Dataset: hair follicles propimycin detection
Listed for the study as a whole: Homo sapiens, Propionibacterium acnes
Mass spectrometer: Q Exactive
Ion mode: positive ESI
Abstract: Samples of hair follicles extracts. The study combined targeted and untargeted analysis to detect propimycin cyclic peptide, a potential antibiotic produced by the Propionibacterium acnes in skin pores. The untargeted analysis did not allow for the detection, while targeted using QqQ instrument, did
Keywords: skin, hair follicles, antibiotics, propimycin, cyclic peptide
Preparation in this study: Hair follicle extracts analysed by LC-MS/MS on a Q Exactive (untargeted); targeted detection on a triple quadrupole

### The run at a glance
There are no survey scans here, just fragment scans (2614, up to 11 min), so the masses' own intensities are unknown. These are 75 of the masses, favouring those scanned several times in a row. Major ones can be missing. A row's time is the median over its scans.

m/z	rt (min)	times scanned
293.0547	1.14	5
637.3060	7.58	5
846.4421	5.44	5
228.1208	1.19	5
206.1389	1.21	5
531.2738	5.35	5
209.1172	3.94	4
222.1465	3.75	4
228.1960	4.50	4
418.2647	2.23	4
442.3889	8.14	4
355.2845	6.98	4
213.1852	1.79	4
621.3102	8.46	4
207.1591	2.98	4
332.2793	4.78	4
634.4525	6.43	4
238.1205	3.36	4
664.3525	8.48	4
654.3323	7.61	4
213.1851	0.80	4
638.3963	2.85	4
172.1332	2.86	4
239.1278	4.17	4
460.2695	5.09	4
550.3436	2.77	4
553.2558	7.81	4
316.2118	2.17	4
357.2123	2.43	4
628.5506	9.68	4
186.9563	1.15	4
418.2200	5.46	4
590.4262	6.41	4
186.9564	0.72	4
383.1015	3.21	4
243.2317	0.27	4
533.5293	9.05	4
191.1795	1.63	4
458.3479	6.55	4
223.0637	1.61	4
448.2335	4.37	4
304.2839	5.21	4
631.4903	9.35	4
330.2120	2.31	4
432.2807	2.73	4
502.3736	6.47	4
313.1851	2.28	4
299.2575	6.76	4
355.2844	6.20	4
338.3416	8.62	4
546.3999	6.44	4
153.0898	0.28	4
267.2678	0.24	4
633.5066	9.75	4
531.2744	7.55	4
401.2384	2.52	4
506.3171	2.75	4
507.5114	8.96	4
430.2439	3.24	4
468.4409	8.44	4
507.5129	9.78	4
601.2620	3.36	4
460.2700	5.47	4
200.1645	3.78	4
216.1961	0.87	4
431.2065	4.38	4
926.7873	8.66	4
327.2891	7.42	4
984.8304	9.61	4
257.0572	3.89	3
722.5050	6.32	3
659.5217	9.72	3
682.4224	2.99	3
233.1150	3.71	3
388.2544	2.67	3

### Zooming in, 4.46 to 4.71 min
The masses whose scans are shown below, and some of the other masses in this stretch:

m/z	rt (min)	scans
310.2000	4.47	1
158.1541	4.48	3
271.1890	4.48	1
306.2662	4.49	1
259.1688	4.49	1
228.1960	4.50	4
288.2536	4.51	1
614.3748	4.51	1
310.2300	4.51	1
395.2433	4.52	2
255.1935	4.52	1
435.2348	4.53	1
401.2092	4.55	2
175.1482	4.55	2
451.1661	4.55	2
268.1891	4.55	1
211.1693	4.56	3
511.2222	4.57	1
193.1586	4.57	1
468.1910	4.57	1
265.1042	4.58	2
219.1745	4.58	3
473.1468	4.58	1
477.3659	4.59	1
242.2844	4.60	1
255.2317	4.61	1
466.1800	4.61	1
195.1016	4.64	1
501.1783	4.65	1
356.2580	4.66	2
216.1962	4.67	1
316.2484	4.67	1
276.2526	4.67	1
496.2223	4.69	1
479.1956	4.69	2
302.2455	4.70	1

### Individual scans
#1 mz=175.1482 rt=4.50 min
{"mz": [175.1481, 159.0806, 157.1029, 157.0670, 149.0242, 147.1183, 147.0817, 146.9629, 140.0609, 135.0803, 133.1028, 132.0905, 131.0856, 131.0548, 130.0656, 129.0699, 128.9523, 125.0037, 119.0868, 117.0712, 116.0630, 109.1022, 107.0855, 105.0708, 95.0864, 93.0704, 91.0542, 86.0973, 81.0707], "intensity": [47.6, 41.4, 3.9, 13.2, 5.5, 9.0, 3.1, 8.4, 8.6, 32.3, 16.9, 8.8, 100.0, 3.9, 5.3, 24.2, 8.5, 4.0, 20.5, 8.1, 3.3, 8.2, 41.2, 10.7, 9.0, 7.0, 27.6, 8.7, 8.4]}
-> Ion formula C13H19+; adduct and structure open. May be an in-source fragment. (p = 0.98).
Annotated peaks:
81.0707 C6H9+ loss of C7H10
91.0542 C7H7+ loss of C6H12
93.0704 C7H9+ loss of C6H10
95.0864 C7H11+ loss of C6H8
105.0708 C8H9+ loss of C5H10
107.0855 C8H11+ loss of C5H8
131.0856 C10H11+ loss of C3H8
175.1481 C13H19+ (precursor)

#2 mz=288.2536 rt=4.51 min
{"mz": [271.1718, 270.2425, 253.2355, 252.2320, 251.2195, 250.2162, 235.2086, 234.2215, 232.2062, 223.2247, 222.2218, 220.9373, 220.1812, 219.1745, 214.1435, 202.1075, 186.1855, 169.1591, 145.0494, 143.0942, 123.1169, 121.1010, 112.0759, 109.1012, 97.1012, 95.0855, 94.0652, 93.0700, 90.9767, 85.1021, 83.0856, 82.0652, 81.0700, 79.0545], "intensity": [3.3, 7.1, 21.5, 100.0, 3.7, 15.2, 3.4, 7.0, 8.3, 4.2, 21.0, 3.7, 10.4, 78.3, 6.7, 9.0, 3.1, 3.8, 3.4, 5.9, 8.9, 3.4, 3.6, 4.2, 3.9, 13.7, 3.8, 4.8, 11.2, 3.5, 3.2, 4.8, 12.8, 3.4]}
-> C16H34NO3+; most likely C16H33NO3 as [M+H]+. No structure assigned. (p = 0.94).
Annotated peaks:
81.0700 C6H9+
82.0652 C5H8N+
93.0700 C7H9+
95.0855 C7H11+
109.1012 C8H13+
220.1812 C15H24O+•
222.2218 C15H28N+
234.2215 C16H28N+ loss of 3 H2O
252.2320 C16H30NO+ loss of 2 H2O
270.2425 C16H32NO2+ loss of H2O

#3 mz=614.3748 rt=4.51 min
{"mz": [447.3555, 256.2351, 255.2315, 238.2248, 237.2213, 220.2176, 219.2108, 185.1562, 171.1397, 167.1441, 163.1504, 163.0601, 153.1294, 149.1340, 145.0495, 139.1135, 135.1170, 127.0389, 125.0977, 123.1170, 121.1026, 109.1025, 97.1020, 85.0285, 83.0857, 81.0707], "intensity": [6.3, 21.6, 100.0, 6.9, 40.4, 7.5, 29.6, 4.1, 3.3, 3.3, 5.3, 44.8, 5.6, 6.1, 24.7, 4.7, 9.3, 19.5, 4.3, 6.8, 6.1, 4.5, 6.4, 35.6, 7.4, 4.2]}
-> C28H56NO13+; most likely C28H52O13 as [M+NH4]+. No structure assigned. (p = 0.96).
Annotated peaks:
81.0707 C6H9+
83.0857 C6H11+
85.0285 C4H5O2+
97.1020 C7H13+
127.0389 C6H7O3+
135.1170 C10H15+
145.0495 C6H9O4+
163.0601 C6H11O5+
219.2108 C16H27+
237.2213 C16H29O+
255.2315 C16H31O2+

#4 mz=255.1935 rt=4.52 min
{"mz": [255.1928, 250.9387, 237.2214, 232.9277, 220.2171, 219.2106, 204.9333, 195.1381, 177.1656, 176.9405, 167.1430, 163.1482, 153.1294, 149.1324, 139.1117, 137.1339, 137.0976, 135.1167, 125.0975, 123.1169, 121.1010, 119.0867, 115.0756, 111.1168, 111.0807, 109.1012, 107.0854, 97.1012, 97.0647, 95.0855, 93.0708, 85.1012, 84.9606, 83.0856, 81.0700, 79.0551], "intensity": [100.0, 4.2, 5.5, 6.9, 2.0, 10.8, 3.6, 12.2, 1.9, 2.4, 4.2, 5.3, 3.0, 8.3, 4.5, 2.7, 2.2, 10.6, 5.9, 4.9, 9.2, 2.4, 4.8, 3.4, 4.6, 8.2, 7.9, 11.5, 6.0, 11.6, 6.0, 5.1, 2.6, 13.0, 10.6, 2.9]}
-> Fragments with one fitting formula: 149.1324 C11H17+, 139.1117 C9H15O+, 135.1167 C10H15+, 111.1168 C8H15+, 107.0854 C8H11+, 95.0855 C7H11+, 85.1012 C6H13+. No formula scored well. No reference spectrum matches.

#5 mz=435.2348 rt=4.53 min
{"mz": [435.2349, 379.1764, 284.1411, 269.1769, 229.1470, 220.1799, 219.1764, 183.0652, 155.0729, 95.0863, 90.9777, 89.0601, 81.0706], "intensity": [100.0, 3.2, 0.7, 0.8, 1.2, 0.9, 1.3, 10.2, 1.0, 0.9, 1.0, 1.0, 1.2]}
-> Fragments with one fitting formula: 95.0863 C7H11+, 89.0601 C4H9O2+, 81.0706 C6H9+. No formula scored well. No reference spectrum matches.

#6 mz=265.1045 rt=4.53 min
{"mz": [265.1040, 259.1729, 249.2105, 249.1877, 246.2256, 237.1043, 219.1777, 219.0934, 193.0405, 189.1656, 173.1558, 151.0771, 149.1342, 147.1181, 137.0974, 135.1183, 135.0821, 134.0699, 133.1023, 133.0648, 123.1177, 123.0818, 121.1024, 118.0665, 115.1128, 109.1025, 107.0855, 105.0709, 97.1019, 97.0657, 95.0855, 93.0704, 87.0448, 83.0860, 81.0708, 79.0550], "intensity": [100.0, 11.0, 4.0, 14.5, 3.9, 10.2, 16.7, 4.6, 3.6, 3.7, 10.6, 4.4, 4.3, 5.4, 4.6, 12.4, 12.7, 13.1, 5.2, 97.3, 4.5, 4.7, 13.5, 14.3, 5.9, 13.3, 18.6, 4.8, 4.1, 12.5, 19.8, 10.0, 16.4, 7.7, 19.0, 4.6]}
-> Fragments with one fitting formula: 107.0855 C8H11+, 95.0855 C7H11+, 93.0704 C7H9+, 87.0448 C4H7O2+, 83.0860 C6H11+. No formula scored well. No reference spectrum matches.

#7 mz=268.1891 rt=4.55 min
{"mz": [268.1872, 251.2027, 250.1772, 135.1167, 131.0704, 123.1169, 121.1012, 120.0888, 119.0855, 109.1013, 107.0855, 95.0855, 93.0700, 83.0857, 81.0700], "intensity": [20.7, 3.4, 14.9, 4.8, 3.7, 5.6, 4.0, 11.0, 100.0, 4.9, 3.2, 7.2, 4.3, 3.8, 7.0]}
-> Fragments with one fitting formula: 119.0855 C9H11+, 95.0855 C7H11+, 81.0700 C6H9+. No formula scored well. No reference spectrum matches.

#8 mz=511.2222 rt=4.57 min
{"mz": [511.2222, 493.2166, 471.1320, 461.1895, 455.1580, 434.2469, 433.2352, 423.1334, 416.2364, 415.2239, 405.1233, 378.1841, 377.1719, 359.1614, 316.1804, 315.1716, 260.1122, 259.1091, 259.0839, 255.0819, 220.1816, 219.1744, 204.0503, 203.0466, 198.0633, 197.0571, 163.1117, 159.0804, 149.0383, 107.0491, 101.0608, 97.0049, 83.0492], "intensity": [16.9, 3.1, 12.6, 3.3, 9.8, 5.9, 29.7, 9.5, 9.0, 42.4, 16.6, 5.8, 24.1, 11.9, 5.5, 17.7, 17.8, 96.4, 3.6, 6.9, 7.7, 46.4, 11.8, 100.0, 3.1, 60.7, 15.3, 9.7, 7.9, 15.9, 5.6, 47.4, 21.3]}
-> Fragments with one fitting formula: 163.1117 C11H15O+, 107.0491 C7H7O+, 83.0492 C5H7O+. No formula scored well. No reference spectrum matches.

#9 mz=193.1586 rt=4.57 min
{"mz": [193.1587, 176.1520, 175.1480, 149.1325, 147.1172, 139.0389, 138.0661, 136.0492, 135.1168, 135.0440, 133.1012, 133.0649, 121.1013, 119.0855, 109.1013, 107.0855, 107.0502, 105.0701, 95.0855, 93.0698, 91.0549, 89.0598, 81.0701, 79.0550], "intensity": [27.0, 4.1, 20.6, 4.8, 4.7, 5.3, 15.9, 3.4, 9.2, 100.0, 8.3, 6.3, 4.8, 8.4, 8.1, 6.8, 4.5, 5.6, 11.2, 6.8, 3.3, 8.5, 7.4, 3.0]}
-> Ion formula C13H21O+; adduct and structure open. May be an in-source fragment. Much of the strong signal is not assigned to this ion.

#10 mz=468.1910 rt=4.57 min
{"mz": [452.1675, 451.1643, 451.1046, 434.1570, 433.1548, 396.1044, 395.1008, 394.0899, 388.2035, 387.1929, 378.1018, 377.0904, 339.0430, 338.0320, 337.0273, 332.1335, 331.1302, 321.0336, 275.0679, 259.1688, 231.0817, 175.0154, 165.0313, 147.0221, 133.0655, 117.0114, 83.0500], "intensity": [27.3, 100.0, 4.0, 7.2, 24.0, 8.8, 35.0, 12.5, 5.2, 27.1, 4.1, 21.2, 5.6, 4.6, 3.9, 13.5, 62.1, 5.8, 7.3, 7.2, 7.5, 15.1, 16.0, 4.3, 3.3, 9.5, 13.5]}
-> Precursor loses NH3 to 451.1643, H2O + NH3 to 433.1548. No formula scored well. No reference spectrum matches.

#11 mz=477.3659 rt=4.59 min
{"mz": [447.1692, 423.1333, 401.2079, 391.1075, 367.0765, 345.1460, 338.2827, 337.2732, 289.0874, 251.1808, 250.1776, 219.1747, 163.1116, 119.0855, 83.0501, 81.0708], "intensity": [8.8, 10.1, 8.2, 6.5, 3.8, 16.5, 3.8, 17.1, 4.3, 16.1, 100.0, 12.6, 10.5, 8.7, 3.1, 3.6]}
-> [2M+Na]+ of C13H25NO2; a weak lead is 13-aminotridec-8-enoic acid, NCCCCC=CCCCCCCC(=O)O or something close to it. (p = 0.61). Class: Fatty Acyls. Another ion of the same compound would help confirm this.
Annotated peaks:
119.0855 C9H11+
163.1116 C11H15O+
219.1747 C15H23O+
250.1776 C13H25NNaO2+
337.2732 C21H37O3+

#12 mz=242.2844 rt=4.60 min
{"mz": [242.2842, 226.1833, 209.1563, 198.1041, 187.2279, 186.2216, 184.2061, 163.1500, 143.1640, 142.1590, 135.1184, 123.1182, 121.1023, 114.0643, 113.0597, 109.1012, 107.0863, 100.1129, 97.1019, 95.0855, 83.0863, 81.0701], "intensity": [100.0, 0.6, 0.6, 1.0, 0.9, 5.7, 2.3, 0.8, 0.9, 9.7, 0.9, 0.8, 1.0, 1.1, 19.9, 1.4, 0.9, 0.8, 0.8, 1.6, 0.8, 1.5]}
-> Likely Tetrabutylammonium, CCCC[N+](CCCC)(CCCC)CCCC (C16H36N, [M]+).

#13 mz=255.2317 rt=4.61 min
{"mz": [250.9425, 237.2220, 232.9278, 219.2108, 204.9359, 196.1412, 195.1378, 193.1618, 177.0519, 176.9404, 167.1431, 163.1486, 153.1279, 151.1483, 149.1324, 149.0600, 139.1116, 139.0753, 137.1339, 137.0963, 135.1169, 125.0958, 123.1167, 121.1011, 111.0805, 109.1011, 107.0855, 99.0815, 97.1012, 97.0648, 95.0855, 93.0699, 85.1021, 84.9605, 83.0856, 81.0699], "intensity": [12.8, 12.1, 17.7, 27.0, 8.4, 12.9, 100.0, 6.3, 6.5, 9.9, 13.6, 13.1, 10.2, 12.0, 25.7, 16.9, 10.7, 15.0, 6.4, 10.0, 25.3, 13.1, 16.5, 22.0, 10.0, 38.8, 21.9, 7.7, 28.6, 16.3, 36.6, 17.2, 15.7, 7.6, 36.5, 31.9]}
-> Ion formula C16H31O2+; adduct and structure open. (p = 1.00).
Annotated peaks:
81.0699 C6H9+
83.0856 C6H11+
85.1021 C6H13+
93.0699 C7H9+
95.0855 C7H11+
97.0648 C6H9O+
97.1012 C7H13+
107.0855 C8H11+
109.1011 C8H13+
111.0805 C7H11O+
125.0958 C8H13O+
135.1169 C10H15+
137.0963 C9H13O+
139.1116 C9H15O+
151.1483 C11H19+
153.1279 C10H17O+
167.1431 C11H19O+ loss of C5H12O
219.2108 C16H27+ loss of 2 H2O
237.2220 C16H29O+ loss of H2O

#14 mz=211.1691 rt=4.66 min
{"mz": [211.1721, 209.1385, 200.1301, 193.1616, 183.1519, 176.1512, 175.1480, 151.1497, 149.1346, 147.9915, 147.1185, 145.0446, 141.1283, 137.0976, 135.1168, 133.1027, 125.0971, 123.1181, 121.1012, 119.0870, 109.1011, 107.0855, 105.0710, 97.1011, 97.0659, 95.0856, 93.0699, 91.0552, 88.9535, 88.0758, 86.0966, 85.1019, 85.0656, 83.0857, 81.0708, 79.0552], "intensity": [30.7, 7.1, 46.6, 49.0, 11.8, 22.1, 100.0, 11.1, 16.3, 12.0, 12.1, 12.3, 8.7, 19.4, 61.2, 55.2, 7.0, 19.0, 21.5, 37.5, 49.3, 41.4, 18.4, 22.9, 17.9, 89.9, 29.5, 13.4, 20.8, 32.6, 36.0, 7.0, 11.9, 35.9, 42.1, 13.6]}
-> Appears at about the same time as scan 11, and together they fit one molecule, C13H25NO2, as [2M+Na]+ there and [M+H-NH3]+ here. Going by this scan only: Precursor loses 2 H2O to 175.1480. Fragments with one fitting formula: 135.1168 C10H15+, 109.1011 C8H13+, 107.0855 C8H11+, 97.1011 C7H13+, 95.0856 C7H11+, 93.0699 C7H9+, 85.1019 C6H13+, 85.0656 C5H9O+, 83.0857 C6H11+. No formula scored well. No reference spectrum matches.

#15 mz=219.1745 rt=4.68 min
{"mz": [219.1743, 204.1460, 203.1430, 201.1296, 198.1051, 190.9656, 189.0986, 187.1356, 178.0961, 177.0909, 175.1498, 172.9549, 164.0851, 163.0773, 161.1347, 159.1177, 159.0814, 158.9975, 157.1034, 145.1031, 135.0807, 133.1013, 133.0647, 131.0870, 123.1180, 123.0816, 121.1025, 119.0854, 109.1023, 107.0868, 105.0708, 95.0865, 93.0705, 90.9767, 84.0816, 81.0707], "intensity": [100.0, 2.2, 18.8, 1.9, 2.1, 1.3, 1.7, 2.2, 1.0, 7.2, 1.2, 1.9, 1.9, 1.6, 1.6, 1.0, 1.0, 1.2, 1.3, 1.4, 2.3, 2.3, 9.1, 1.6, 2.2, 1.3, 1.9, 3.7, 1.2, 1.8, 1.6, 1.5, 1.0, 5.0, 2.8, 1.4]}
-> Fragments with one fitting formula: 135.0807 C9H11O+, 133.1013 C10H13+, 119.0854 C9H11+, 93.0705 C7H9+, 81.0707 C6H9+. No formula scored well. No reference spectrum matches.

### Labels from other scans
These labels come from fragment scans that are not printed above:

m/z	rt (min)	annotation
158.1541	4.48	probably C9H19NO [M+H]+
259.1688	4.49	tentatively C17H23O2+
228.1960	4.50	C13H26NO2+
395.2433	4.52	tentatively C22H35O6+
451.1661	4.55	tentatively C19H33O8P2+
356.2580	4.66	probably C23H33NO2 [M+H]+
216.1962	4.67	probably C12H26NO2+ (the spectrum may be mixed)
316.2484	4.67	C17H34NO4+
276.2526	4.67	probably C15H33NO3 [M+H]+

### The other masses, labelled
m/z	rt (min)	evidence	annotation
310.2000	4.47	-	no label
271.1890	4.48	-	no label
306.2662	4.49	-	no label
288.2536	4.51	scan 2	probably C16H33NO3 [M+H]+
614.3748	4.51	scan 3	probably C28H52O13 [M+NH4]+
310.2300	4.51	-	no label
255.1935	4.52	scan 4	no label
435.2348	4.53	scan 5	no label
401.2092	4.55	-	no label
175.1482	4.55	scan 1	probably C13H19+
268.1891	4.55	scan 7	no label
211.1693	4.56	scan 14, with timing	probably [M+H-NH3]+ of the molecule that gives 477.3659 (tentatively 13-aminotridec-8-enoic acid or an isomer)
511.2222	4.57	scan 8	no label
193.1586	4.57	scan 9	probably C13H21O+ (the spectrum may be mixed)
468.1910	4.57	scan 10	no label
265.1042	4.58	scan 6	no label
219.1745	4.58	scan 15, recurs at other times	no label (perhaps background, or a peak's tail)
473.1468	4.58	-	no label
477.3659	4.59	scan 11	tentatively 13-aminotridec-8-enoic acid or an isomer, C13H25NO2 [2M+Na]+
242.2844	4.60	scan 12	likely Tetrabutylammonium, C16H36N [M]+, usually a lab contaminant
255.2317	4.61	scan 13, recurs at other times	C16H31O2+ (perhaps background, or a peak's tail)
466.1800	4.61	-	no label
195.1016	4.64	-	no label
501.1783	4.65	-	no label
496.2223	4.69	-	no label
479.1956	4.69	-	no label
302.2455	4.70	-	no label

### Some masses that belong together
- At 4.59 min, 2 masses probably come from one molecule, tentatively 13-aminotridec-8-enoic acid or an isomer (C13H25NO2): 477.3659 [2M+Na]+ and 211.1693 [M+H-NH3]+.